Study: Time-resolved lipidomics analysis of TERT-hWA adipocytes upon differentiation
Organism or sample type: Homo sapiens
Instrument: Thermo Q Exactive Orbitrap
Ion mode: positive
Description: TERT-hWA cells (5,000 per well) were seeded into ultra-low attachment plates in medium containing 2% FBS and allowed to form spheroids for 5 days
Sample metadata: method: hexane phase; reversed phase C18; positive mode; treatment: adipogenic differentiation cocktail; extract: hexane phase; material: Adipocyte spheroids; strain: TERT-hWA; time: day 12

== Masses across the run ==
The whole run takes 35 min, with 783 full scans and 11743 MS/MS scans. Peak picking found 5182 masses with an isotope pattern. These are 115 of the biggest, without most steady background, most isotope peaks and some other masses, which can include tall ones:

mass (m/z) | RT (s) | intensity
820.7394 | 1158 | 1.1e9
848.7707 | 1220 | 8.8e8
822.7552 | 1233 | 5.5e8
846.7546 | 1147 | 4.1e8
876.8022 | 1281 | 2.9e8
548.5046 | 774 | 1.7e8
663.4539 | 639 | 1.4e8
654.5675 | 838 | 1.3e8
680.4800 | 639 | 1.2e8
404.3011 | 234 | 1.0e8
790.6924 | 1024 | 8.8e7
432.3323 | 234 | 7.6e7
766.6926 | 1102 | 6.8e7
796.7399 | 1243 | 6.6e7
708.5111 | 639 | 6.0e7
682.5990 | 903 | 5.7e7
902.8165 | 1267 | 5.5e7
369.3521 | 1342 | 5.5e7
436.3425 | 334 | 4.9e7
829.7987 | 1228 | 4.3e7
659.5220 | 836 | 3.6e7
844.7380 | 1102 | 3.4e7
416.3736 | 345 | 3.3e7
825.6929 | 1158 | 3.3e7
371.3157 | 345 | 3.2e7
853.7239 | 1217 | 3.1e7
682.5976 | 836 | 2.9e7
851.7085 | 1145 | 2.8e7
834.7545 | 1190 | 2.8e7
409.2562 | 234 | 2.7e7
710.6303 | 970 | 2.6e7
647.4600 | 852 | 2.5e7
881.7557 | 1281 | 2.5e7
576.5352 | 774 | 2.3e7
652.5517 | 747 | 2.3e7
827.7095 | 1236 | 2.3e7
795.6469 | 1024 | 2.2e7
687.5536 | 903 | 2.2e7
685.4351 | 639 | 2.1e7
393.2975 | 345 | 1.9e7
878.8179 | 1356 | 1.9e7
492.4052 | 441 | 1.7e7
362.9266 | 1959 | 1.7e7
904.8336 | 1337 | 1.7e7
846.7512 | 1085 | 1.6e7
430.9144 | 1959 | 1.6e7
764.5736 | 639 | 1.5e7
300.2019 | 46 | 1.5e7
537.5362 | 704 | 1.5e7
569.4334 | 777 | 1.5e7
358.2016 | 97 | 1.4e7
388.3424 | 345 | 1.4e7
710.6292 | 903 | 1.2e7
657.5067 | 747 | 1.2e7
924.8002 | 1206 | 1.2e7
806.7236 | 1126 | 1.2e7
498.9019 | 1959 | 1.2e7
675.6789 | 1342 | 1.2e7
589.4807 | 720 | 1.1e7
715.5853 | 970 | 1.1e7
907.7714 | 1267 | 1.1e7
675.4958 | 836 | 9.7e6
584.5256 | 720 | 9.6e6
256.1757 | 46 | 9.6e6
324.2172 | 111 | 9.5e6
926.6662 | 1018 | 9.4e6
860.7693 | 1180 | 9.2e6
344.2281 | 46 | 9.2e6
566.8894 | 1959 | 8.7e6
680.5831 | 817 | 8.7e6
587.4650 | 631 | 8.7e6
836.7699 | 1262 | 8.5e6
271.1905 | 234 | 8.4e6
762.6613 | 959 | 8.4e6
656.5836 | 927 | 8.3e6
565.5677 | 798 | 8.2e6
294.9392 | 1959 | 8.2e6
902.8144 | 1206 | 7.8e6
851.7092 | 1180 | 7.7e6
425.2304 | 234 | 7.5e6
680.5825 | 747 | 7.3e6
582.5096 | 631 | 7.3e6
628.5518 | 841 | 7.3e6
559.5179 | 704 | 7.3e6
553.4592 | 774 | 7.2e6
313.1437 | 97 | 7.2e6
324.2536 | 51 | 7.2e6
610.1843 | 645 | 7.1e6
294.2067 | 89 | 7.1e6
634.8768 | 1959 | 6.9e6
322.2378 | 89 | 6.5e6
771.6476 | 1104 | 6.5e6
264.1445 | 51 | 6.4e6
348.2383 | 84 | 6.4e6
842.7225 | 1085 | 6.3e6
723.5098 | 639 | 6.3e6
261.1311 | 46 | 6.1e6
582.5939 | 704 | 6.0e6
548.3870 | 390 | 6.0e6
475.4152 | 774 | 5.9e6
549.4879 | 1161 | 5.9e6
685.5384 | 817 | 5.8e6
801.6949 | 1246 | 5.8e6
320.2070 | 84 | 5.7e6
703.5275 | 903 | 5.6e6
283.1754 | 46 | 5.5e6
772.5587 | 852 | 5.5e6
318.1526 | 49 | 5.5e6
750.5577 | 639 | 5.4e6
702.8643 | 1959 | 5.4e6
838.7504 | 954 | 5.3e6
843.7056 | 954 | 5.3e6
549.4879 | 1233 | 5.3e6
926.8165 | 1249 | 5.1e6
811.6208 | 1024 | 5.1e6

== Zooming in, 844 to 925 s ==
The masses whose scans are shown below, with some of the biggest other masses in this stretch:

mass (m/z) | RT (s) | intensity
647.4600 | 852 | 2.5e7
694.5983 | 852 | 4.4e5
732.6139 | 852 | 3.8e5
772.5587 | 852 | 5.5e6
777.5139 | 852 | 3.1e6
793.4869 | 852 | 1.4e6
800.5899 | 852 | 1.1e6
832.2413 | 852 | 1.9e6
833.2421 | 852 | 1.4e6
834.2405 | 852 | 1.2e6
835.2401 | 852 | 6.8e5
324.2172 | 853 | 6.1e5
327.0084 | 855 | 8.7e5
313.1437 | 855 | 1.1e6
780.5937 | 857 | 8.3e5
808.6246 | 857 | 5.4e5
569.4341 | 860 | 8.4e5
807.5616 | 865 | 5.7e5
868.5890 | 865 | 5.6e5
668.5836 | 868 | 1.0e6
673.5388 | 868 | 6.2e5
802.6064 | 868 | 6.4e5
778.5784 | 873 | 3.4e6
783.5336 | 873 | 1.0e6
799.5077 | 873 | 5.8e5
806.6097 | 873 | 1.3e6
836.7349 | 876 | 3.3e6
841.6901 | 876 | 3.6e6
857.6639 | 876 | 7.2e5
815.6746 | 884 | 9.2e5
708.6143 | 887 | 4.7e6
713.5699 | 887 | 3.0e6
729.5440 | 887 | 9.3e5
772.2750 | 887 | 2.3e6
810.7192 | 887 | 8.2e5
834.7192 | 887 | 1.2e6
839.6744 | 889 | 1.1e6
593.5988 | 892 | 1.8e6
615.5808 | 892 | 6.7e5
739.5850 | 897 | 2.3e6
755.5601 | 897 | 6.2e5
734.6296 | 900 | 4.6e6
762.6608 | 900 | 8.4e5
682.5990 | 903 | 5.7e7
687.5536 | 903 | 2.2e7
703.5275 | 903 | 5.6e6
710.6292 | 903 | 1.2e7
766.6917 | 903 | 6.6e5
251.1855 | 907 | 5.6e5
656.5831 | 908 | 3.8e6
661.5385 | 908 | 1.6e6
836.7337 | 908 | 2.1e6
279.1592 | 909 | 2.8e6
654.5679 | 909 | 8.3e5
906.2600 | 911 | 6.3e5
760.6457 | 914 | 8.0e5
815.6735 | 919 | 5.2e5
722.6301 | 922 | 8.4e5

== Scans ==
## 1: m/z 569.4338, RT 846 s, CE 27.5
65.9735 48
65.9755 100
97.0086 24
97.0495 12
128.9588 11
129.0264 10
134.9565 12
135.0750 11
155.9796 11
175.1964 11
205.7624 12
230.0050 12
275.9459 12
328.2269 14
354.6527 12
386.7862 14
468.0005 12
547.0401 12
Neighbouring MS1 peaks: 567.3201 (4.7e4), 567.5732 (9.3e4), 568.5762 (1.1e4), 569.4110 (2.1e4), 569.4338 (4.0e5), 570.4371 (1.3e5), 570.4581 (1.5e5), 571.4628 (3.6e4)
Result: Composition C35H62KO3+; not identified further. This ion alone may not settle the call. Some main peaks are unassigned, so the spectrum may be mixed.

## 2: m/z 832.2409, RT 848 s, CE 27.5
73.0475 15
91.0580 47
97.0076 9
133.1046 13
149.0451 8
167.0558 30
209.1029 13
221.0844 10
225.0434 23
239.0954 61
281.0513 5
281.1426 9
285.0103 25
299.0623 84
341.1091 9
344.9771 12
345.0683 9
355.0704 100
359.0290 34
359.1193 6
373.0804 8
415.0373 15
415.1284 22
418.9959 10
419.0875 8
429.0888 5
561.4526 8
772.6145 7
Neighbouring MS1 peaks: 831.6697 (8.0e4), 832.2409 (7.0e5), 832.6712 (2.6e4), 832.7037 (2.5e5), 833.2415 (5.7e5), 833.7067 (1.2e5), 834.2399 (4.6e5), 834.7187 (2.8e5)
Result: Likely siloxane background ion. Estimated probability 0.95.

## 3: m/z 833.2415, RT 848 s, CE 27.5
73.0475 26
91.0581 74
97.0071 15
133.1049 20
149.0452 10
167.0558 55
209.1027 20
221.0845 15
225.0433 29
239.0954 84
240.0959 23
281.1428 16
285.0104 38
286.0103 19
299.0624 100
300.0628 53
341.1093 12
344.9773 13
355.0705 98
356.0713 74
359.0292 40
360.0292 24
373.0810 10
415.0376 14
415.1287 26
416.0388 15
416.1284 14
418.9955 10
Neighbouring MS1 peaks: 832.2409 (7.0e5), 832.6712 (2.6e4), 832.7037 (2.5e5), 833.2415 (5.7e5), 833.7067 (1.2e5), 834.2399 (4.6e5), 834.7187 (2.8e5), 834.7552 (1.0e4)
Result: Likely siloxane background ion. Estimated probability 0.95.

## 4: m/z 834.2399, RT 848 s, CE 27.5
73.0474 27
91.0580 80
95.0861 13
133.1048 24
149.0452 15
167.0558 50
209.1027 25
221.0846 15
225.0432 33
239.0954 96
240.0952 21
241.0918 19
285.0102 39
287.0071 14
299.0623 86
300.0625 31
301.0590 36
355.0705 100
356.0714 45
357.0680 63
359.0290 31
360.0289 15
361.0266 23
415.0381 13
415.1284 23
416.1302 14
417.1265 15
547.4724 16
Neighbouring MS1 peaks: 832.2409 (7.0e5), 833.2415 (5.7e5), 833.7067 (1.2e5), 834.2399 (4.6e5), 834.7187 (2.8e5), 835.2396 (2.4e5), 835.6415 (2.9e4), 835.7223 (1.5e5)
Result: Fragments with one fitting formula: 95.0861 C7H11+. Formula: undetermined. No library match.

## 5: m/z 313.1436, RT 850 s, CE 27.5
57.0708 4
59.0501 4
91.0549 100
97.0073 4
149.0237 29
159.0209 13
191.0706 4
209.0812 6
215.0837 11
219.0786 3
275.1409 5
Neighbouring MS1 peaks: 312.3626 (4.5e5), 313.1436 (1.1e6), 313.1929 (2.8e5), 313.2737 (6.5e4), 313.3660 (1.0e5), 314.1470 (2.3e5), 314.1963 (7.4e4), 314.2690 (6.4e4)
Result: [M+H]+ of C19H20O4; probably Benzyl butyl phthalate, CCCCOC(=O)c1ccccc1C(=O)OCc1ccccc1 or a near isomer. Estimated probability 0.83. Likely class: Benzene and substituted derivatives.
Assigned peaks:
  91.0549 C7H7+
  149.0237 C8H5O3+ (loss of C11H16O)
  209.0812 C11H13O4+ (loss of C8H8)

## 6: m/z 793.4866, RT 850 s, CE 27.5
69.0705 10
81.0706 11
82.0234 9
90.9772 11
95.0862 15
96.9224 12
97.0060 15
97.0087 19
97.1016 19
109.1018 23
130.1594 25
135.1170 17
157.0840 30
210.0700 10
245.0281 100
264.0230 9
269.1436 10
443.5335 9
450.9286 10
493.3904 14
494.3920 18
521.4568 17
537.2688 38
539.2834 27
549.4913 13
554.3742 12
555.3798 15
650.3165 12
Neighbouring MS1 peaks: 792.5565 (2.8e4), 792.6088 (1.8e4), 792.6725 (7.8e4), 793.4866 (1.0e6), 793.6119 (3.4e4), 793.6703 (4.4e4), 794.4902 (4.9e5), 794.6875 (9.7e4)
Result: Fragments with one fitting formula: 135.1170 C10H15+, 130.1594 C8H20N+, 109.1018 C8H13+, 97.1016 C7H13+, 95.0862 C7H11+, 81.0706 C6H9+, 69.0705 C5H9+. Formula: undetermined. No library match.

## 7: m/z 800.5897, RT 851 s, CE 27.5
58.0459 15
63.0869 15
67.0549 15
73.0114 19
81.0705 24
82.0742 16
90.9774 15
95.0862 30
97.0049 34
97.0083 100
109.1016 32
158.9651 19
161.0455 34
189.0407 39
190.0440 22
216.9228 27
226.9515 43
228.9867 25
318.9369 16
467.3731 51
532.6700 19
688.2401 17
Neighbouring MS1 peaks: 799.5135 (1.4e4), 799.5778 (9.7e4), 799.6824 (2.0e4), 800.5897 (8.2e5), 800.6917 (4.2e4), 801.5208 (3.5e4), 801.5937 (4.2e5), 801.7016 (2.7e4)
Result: Fragments with one fitting formula: 109.1016 C8H13+, 95.0862 C7H11+, 81.0705 C6H9+, 67.0549 C5H7+. Formula: undetermined. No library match.

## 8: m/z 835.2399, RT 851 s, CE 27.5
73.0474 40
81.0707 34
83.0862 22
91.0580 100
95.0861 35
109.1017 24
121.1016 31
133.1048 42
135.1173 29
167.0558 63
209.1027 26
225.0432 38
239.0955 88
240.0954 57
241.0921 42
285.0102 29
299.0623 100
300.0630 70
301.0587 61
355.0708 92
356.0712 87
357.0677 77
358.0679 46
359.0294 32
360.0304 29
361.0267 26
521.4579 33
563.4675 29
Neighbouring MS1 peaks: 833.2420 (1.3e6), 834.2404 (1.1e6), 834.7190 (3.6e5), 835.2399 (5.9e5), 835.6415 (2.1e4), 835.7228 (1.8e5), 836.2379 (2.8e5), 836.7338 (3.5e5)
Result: Fragments with one fitting formula: 135.1173 C10H15+, 121.1016 C9H13+, 109.1017 C8H13+, 95.0861 C7H11+, 83.0862 C6H11+, 81.0707 C6H9+. Formula: undetermined. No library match.

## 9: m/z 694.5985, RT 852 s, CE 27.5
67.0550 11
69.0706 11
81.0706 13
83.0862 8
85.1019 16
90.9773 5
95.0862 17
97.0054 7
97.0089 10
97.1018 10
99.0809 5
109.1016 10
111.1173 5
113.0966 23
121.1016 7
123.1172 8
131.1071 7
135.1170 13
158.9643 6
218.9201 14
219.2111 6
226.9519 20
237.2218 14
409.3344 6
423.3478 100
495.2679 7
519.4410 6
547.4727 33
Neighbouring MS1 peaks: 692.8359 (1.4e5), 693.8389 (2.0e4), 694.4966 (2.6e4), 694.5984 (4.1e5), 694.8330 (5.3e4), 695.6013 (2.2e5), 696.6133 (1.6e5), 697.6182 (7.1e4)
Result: Level 3: TG 39:2 | C42H76O6 | [M+NH4]+.
Assigned peaks:
  67.0550 C5H7+
  69.0706 C5H9+
  81.0706 C6H9+
  83.0862 C6H11+
  85.1019 C6H13+
  95.0862 C7H11+
  97.1018 C7H13+
  99.0809 C6H11O+
  109.1016 C8H13+
  111.1173 C8H15+
  113.0966 C7H13O+
  121.1016 C9H13+
  123.1172 C9H15+
  131.1071 C7H15O2+
  135.1170 C10H15+
  219.2111 C16H27+
  237.2218 C16H29O+
  409.3344 C25H45O4+
  423.3478 C26H47O4+
  519.4410 C33H59O4+ (loss of C9H21NO2)
  547.4727 C35H63O4+ (loss of C7H17NO2)

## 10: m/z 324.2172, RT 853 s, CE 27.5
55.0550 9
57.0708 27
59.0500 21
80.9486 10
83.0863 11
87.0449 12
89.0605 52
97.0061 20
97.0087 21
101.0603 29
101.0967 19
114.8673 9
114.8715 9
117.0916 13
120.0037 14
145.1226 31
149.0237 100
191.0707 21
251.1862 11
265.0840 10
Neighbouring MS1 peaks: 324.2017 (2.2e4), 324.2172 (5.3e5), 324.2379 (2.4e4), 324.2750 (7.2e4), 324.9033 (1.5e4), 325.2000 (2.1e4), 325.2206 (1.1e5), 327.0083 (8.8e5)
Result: [M+NH4]+ of C18H26O4; a weak lead is Dipentyl phthalate, CCCCCOC(=O)c1ccccc1C(=O)OCCCCC or something close to it. Estimated probability 0.56.
Assigned peaks:
  55.0550 C4H7+
  57.0708 C4H9+
  59.0500 C3H7O+
  83.0863 C6H11+
  87.0449 C4H7O2+
  101.0603 C5H9O2+
  101.0967 C6H13O+
  117.0916 C6H13O2+
  145.1226 C8H17O2+ (loss of C10H13NO2)
  149.0237 C8H5O3+

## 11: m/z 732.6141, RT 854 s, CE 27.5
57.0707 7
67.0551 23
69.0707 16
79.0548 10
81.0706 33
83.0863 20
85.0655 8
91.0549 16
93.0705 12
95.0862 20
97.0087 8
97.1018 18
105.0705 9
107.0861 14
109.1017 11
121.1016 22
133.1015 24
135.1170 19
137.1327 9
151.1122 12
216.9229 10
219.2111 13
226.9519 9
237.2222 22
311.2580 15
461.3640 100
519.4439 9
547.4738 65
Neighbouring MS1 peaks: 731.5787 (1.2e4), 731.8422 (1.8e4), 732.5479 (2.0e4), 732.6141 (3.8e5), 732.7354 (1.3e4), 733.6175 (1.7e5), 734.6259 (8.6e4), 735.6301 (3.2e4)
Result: [M+NH4]+ of TG 42:4, C45H78O6 (rule-based lipid annotation). Sum composition; the individual chains are not resolved.
Assigned peaks:
  57.0707 C4H9+
  67.0551 C5H7+
  69.0707 C5H9+
  79.0548 C6H7+
  81.0706 C6H9+
  83.0863 C6H11+
  85.0655 C5H9O+
  91.0549 C7H7+
  93.0705 C7H9+
  95.0862 C7H11+
  97.1018 C7H13+
  105.0705 C8H9+
  107.0861 C8H11+
  109.1017 C8H13+
  121.1016 C9H13+
  133.1015 C10H13+
  135.1170 C10H15+
  137.1327 C10H17+
  151.1122 C10H15O+
  219.2111 C16H27+
  237.2222 C16H29O+
  311.2580 C19H35O3+
  461.3640 C29H49O4+
  519.4439 C33H59O4+
  547.4738 C35H63O4+ (loss of C10H19NO2)

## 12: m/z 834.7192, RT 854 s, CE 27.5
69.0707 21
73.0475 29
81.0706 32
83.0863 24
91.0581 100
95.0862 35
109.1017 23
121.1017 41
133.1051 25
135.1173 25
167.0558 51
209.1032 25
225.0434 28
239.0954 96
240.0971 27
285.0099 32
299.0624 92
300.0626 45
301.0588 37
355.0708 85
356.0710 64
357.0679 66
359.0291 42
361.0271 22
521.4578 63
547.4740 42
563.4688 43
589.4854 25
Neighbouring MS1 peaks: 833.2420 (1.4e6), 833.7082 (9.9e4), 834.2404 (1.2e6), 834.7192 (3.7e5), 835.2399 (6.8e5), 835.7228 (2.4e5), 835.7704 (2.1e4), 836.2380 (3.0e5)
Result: Best ion formula, uncertain: C51H96NO7+. A better scan would help confirm this. The spectrum may be mixed.

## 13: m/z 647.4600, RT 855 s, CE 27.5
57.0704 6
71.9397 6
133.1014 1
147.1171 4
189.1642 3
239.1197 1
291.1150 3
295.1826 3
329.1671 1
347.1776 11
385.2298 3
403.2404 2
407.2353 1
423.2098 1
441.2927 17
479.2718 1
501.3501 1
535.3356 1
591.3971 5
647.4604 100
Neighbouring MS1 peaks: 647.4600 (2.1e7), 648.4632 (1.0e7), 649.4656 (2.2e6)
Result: Tentatively Irgafos 168, CC(C)(C)c1ccc(OP(Oc2ccc(C(C)(C)C)cc2C(C)(C)C)Oc2ccc(C(C)(C)C)cc2C(C)(C)C)c(C(C)(C)C)c1 (C42H63O3P, [M+H]+). Estimated probability 0.61.
Chance of each structure for C42H63O3P [M+H]+:
  Irgafos 168, CC(C)(C)c1ccc(OP(Oc2ccc(C(C)(C)C)cc2C(C)(C)C)Oc2ccc(C(C)(C)C)cc2C(C)(C)C)c(C(C)(C)C)c1 (0.61)
  tris(3,5-ditert-butylphenyl) phosphite, CC(C)(C)c1cc(OP(Oc2cc(C(C)(C)C)cc(C(C)(C)C)c2)Oc2cc(C(C)(C)C)cc(C(C)(C)C)c2)cc(C(C)(C)C)c1 (0.07)
  not listed (0.32)
Assigned peaks:
  57.0704 C4H9+
  147.1171 C11H15+
  189.1642 C14H21+
  291.1150 C16H20O3P+
  347.1776 C20H28O3P+
  403.2404 C24H36O3P+
  479.2718 C30H40O3P+ (loss of C12H24)
  501.3501 C31H50O3P+ (loss of C11H14)
  591.3971 C38H56O3P+ (loss of C4H8)
  647.4604 precursor

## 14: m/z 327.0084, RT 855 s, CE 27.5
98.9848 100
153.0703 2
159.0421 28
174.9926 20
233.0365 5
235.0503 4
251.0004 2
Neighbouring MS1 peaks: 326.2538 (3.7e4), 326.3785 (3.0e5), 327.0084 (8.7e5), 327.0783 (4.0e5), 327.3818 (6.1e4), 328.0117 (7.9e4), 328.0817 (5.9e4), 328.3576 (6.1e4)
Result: Best ion formula, uncertain: C9H19Cl3O4P+.

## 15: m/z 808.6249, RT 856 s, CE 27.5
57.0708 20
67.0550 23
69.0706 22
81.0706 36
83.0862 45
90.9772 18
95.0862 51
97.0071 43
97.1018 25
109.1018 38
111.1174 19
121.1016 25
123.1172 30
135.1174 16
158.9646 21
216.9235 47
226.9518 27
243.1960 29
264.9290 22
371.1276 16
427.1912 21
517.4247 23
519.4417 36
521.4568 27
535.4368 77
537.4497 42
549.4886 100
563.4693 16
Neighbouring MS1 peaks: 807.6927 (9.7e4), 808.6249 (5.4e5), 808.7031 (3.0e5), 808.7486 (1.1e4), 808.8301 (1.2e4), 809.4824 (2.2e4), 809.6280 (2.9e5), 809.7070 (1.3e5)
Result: Fragments with one fitting formula: 135.1174 C10H15+, 123.1172 C9H15+, 121.1016 C9H13+, 111.1174 C8H15+, 109.1018 C8H13+, 97.1018 C7H13+, 95.0862 C7H11+, 83.0862 C6H11+, 81.0706 C6H9+, 69.0706 C5H9+, 67.0550 C5H7+, 57.0708 C4H9+. Formula: undetermined. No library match.

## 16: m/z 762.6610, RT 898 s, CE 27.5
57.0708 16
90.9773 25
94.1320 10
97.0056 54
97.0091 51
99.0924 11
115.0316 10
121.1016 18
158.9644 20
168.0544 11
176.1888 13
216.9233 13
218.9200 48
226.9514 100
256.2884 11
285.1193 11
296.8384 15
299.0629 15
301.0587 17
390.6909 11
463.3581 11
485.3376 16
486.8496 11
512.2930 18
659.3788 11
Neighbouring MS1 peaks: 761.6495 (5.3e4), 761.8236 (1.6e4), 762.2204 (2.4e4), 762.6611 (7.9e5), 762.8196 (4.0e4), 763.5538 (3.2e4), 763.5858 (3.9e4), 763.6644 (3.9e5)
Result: Fragments with one fitting formula: 121.1016 C9H13+, 99.0924 C5H11N2+, 57.0708 C4H9+. Formula: undetermined. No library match.

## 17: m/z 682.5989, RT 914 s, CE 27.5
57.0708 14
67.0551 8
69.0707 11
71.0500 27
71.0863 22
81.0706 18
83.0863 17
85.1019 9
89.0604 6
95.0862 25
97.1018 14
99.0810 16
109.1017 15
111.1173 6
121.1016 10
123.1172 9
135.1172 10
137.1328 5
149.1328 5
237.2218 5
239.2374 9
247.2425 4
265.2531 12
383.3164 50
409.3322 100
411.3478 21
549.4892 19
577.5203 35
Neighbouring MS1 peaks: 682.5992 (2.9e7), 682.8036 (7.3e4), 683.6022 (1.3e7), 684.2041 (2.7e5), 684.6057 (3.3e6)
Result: [M+NH4]+ of TG 38:1, C41H76O6 (rule-based lipid annotation).
Assigned peaks:
  57.0708 C4H9+
  67.0551 C5H7+
  69.0707 C5H9+
  71.0500 C4H7O+
  71.0863 C5H11+
  81.0706 C6H9+
  83.0863 C6H11+
  85.1019 C6H13+
  95.0862 C7H11+
  97.1018 C7H13+
  99.0810 C6H11O+
  109.1017 C8H13+
  111.1173 C8H15+
  121.1016 C9H13+
  123.1172 C9H15+
  135.1172 C10H15+
  137.1328 C10H17+
  149.1328 C11H17+
  237.2218 C16H29O+
  239.2374 C16H31O+
  247.2425 C18H31+
  265.2531 C18H33O+
  383.3164 C23H43O4+
  409.3322 C25H45O4+
  411.3478 C25H47O4+
  549.4892 C35H65O4+ (loss of C6H15NO2)
  577.5203 C37H69O4+ (loss of C4H11NO2)

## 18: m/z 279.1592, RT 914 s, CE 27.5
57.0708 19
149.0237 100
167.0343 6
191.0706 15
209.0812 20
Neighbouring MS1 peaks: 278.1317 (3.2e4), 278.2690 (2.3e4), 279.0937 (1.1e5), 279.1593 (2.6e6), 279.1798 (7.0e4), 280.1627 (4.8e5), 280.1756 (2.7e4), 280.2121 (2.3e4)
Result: C16H23O4+; most likely C16H22O4 as [M+H]+. No structure assigned. Estimated probability 0.96. Likely class: Benzene and substituted derivatives.
Chance of each structure for C16H22O4 [M+H]+:
  2-O-pentan-2-yl 1-O-propyl benzene-1,2-dicarboxylate, CCCOC(=O)c1ccccc1C(=O)OC(C)CCC (0.06)
  Dibutyl phthalate, CCCCOC(=O)c1ccccc1C(=O)OCCCC (0.04)
  Diisobutyl phthalate, CC(C)COC(=O)c1ccccc1C(=O)OCC(C)C (0.03)
  not listed (0.87)
Assigned peaks:
  57.0708 C4H9+
  149.0237 C8H5O3+ (loss of C8H18O)
  167.0343 C8H7O4+ (loss of C8H16)
  191.0706 C11H11O3+ (loss of C5H12O)
  209.0812 C11H13O4+ (loss of C5H10)

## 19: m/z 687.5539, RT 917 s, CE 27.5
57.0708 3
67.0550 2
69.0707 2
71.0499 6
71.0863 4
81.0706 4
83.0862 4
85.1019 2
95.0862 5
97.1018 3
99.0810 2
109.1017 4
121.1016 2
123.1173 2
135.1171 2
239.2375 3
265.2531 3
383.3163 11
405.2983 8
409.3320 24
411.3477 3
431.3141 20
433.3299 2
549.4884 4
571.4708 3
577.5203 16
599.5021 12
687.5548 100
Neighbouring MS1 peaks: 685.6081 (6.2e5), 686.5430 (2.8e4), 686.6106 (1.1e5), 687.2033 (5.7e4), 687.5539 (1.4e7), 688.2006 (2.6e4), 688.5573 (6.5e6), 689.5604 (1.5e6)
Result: Appears at about the same time as scan 17, and the two masses fit one molecule, C41H76O6, as [M+NH4]+ there and [M+Na]+ here. So this ion is probably C41H76NaO6+.
Assigned peaks:
  57.0708 C4H9+
  67.0550 C5H7+
  69.0707 C5H9+
  71.0499 C4H7O+
  71.0863 C5H11+
  81.0706 C6H9+
  83.0862 C6H11+
  85.1019 C6H13+
  95.0862 C7H11+
  97.1018 C7H13+
  99.0810 C6H11O+
  109.1017 C8H13+
  121.1016 C9H13+
  123.1173 C9H15+
  135.1171 C10H15+
  239.2375 C16H31O+
  265.2531 C18H33O+
  405.2983 C23H42NaO4+
  431.3141 C25H44NaO4+
  433.3299 C25H46NaO4+
  571.4708 C35H64NaO4+ (loss of C6H12O2)
  599.5021 C37H68NaO4+ (loss of C4H8O2)
  687.5548 precursor

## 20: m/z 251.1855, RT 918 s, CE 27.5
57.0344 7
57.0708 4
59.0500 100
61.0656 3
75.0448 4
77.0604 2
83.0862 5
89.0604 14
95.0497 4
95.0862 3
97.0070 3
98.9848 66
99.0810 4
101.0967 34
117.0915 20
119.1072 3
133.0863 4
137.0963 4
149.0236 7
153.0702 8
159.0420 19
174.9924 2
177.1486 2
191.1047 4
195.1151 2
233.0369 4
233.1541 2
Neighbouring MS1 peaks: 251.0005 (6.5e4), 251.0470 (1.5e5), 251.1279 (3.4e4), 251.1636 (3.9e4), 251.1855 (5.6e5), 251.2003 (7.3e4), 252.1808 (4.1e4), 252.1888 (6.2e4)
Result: C12H27O5+; most likely C12H26O5 as [M+H]+. No structure assigned. Estimated probability 0.98.
Chance of each structure for C12H26O5 [M+H]+:
  Tetrapropylene glycol, CC(O)COC(C)COC(C)COC(C)CO (0.31)
  1-[2-[2-(2-hydroxypropoxy)propoxy]propoxy]propan-2-ol, CC(O)COCC(C)OCC(C)OCC(C)O (0.06)
  3-[3-[3-(3-hydroxypropoxy)propoxy]propoxy]propan-1-ol, OCCCOCCCOCCCOCCCO (0.05)
  CC(O)COC(C)COCC(C)OCC(C)O (0.03)
  not listed (0.55)
Assigned peaks:
  57.0344 C3H5O+
  57.0708 C4H9+ (loss of C8H18O5)
  59.0500 C3H7O+ (loss of C9H20O4)
  83.0862 C6H11+
  89.0604 C4H9O2+ (loss of C8H18O3)
  95.0497 C6H7O+
  99.0810 C6H11O+
  101.0967 C6H13O+ (loss of C6H14O4)
  117.0915 C6H13O2+ (loss of C6H14O3)

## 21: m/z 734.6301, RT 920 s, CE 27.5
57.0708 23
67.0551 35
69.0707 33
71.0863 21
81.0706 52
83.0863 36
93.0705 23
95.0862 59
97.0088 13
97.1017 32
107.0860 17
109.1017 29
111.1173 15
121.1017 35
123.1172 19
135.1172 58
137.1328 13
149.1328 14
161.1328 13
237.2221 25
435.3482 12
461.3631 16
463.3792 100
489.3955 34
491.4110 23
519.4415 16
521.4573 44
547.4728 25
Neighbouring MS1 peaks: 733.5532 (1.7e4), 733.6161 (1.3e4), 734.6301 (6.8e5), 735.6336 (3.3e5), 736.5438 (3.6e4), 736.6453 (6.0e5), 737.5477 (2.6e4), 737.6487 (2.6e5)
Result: Level 3: TG 42:3 | C45H80O6 | [M+NH4]+. Sum composition; the individual chains are not resolved.
Assigned peaks:
  57.0708 C4H9+
  67.0551 C5H7+
  69.0707 C5H9+
  71.0863 C5H11+
  81.0706 C6H9+
  83.0863 C6H11+
  93.0705 C7H9+
  95.0862 C7H11+
  97.1017 C7H13+
  107.0860 C8H11+
  109.1017 C8H13+
  111.1173 C8H15+
  121.1017 C9H13+
  123.1172 C9H15+
  135.1172 C10H15+
  137.1328 C10H17+
  149.1328 C11H17+
  161.1328 C12H17+
  237.2221 C16H29O+
  435.3482 C27H47O4+
  461.3631 C29H49O4+
  463.3792 C29H51O4+
  489.3955 C31H53O4+
  491.4110 C31H55O4+
  519.4415 C33H59O4+
  521.4573 C33H61O4+
  547.4728 C35H63O4+ (loss of C10H21NO2)

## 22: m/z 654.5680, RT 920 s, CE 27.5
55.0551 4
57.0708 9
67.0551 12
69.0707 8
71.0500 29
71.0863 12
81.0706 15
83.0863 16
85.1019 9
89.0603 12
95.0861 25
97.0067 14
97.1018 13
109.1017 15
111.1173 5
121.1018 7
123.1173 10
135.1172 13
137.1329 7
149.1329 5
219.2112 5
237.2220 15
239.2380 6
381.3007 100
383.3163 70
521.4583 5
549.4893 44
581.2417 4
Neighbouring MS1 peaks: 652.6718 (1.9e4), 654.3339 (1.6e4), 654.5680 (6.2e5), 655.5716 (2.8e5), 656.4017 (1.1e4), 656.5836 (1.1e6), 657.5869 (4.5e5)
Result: C39H76NO6+; most likely C39H72O6 as [M+NH4]+. No structure assigned. Estimated probability 0.98.
Assigned peaks:
  57.0708 C4H9+
  67.0551 C5H7+
  69.0707 C5H9+
  71.0500 C4H7O+
  71.0863 C5H11+
  81.0706 C6H9+
  83.0863 C6H11+
  85.1019 C6H13+
  95.0861 C7H11+
  97.1018 C7H13+
  109.1017 C8H13+
  111.1173 C8H15+
  121.1018 C9H13+
  123.1173 C9H15+
  135.1172 C10H15+
  137.1329 C10H17+
  149.1329 C11H17+
  219.2112 C16H27+
  237.2220 C16H29O+
  239.2380 C16H31O+
  381.3007 C23H41O4+
  383.3163 C23H43O4+
  521.4583 C33H61O4+ (loss of C6H15NO2)
  549.4893 C35H65O4+ (loss of C4H11NO2)

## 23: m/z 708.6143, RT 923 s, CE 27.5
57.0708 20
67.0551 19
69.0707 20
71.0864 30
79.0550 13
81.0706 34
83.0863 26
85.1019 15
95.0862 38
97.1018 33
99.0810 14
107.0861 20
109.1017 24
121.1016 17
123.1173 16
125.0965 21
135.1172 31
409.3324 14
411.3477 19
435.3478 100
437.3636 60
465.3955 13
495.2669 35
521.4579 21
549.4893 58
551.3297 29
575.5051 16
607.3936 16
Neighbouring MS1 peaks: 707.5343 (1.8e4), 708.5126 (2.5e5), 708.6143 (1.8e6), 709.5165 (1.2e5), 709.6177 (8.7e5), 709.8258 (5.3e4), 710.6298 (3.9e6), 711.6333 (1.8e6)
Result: Lipid: TG 40:2 (C43H78O6, [M+NH4]+).
Assigned peaks:
  57.0708 C4H9+
  67.0551 C5H7+
  69.0707 C5H9+
  71.0864 C5H11+
  79.0550 C6H7+
  81.0706 C6H9+
  83.0863 C6H11+
  85.1019 C6H13+
  95.0862 C7H11+
  97.1018 C7H13+
  99.0810 C6H11O+
  107.0861 C8H11+
  109.1017 C8H13+
  121.1016 C9H13+
  123.1173 C9H15+
  125.0965 C8H13O+
  135.1172 C10H15+
  409.3324 C25H45O4+
  411.3477 C25H47O4+
  435.3478 C27H47O4+
  437.3636 C27H49O4+
  465.3955 C29H53O4+
  521.4579 C33H61O4+ (loss of C10H21NO2)
  549.4893 C35H65O4+ (loss of C8H17NO2)
  575.5051 C37H67O4+ (loss of C6H15NO2)

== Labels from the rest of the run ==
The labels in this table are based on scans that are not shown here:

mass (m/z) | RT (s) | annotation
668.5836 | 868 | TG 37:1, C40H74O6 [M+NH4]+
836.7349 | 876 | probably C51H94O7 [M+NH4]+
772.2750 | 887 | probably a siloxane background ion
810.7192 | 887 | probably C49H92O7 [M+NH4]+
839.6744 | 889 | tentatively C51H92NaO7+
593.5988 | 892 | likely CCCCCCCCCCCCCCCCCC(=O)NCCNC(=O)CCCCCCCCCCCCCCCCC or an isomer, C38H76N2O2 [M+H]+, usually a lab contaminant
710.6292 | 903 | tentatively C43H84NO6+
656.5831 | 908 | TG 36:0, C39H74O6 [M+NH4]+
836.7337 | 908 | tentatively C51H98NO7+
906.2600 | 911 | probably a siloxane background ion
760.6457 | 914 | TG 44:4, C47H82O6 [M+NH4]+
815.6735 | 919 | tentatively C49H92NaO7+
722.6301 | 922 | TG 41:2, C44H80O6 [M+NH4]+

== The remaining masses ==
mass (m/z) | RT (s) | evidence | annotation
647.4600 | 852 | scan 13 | tentatively Irgafos 168, C42H63O3P [M+H]+, usually a lab contaminant
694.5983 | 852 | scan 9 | TG 39:2, C42H76O6 [M+NH4]+
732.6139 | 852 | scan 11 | TG 42:4, C45H78O6 [M+NH4]+
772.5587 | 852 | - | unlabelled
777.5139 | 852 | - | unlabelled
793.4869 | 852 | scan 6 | unlabelled
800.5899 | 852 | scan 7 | unlabelled
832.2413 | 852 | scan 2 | probably a siloxane background ion
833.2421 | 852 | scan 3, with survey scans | probably an isotope peak of 832.2413
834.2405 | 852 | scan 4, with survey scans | probably an isotope peak of 832.2413
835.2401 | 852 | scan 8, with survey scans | probably an isotope peak of 832.2413
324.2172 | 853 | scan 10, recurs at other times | tentatively Dipentyl phthalate or an isomer, C18H26O4 [M+NH4]+, usually a lab contaminant (perhaps background, or a peak's tail)
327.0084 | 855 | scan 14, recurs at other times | tentatively C9H19Cl3O4P+ (perhaps background, or a peak's tail)
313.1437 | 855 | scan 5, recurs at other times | likely Benzyl butyl phthalate or an isomer, C19H20O4 [M+H]+, usually a lab contaminant (perhaps background, or a peak's tail)
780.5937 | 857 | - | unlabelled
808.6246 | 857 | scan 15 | unlabelled
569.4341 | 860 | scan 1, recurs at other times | probably C35H62KO3+ (the spectrum may be mixed) (perhaps background, or a peak's tail)
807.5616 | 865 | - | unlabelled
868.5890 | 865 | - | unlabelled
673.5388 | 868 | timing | probably [M+Na]+ of the molecule that gives 668.5836 (TG 37:1)
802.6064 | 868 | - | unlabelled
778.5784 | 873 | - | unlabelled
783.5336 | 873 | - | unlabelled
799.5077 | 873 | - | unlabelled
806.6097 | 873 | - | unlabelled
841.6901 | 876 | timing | probably [M+Na]+ of the molecule that gives 836.7349 (C51H94O7)
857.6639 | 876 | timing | probably [M+K]+ of the molecule that gives 836.7349 (C51H94O7)
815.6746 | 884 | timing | probably [M+Na]+ of the molecule that gives 810.7192 (C49H92O7)
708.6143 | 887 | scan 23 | TG 40:2, C43H78O6 [M+NH4]+
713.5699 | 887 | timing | probably [M+Na]+ of the molecule that gives 708.6143 (TG 40:2)
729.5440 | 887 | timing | probably [M+K]+ of the molecule that gives 708.6143 (TG 40:2)
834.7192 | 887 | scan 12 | tentatively C51H96NO7+ (the spectrum may be mixed)
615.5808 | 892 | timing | probably [M+Na]+ of the molecule that gives 593.5988 (C38H76N2O2), usually a lab contaminant
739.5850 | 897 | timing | probably [M+Na]+ of the molecule that gives 734.6296 (TG 42:3)
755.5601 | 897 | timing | probably [M+K]+ of the molecule that gives 734.6296 (TG 42:3)
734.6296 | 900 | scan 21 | TG 42:3, C45H80O6 [M+NH4]+
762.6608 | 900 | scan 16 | unlabelled
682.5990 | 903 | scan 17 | TG 38:1, C41H76O6 [M+NH4]+
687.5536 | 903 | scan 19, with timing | probably [M+Na]+ of the molecule that gives 682.5990 (TG 38:1)
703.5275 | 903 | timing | probably [M+K]+ of the molecule that gives 682.5990 (TG 38:1)
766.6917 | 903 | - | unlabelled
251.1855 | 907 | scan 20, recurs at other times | probably C12H26O5 [M+H]+ (perhaps background, or a peak's tail)
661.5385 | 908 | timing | probably [M+Na]+ of the molecule that gives 656.5831 (TG 36:0)
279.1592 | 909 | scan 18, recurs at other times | probably C16H22O4 [M+H]+ (perhaps background, or a peak's tail)
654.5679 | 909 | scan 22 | probably C39H72O6 [M+NH4]+

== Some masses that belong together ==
- At 868 s, 2 masses probably come from one molecule, TG 37:1 (C40H74O6): 668.5836 [M+NH4]+ and 673.5388 [M+Na]+.
- At 876 s, 3 masses probably come from one molecule, C51H94O7: 836.7349 [M+NH4]+, 841.6901 [M+Na]+ and 857.6639 [M+K]+.
- At 887 s, 3 masses probably come from one molecule, TG 40:2 (C43H78O6): 708.6143 [M+NH4]+, 713.5699 [M+Na]+ and 729.5440 [M+K]+.
- At 887 s, 2 masses probably come from one molecule, C49H92O7: 810.7192 [M+NH4]+ and 815.6746 [M+Na]+.
- At 892 s, 2 masses probably come from one molecule, likely CCCCCCCCCCCCCCCCCC(=O)NCCNC(=O)CCCCCCCCCCCCCCCCC or an isomer (C38H76N2O2), usually a lab contaminant: 593.5988 [M+H]+ and 615.5808 [M+Na]+.
- At 900 s, 3 masses probably come from one molecule, TG 42:3 (C45H80O6): 734.6296 [M+NH4]+, 739.5850 [M+Na]+ and 755.5601 [M+K]+.
- At 903 s, 3 masses probably come from one molecule, TG 38:1 (C41H76O6): 682.5990 [M+NH4]+, 687.5536 [M+Na]+ and 703.5275 [M+K]+.
- At 908 s, 2 masses probably come from one molecule, TG 36:0 (C39H74O6): 656.5831 [M+NH4]+ and 661.5385 [M+Na]+.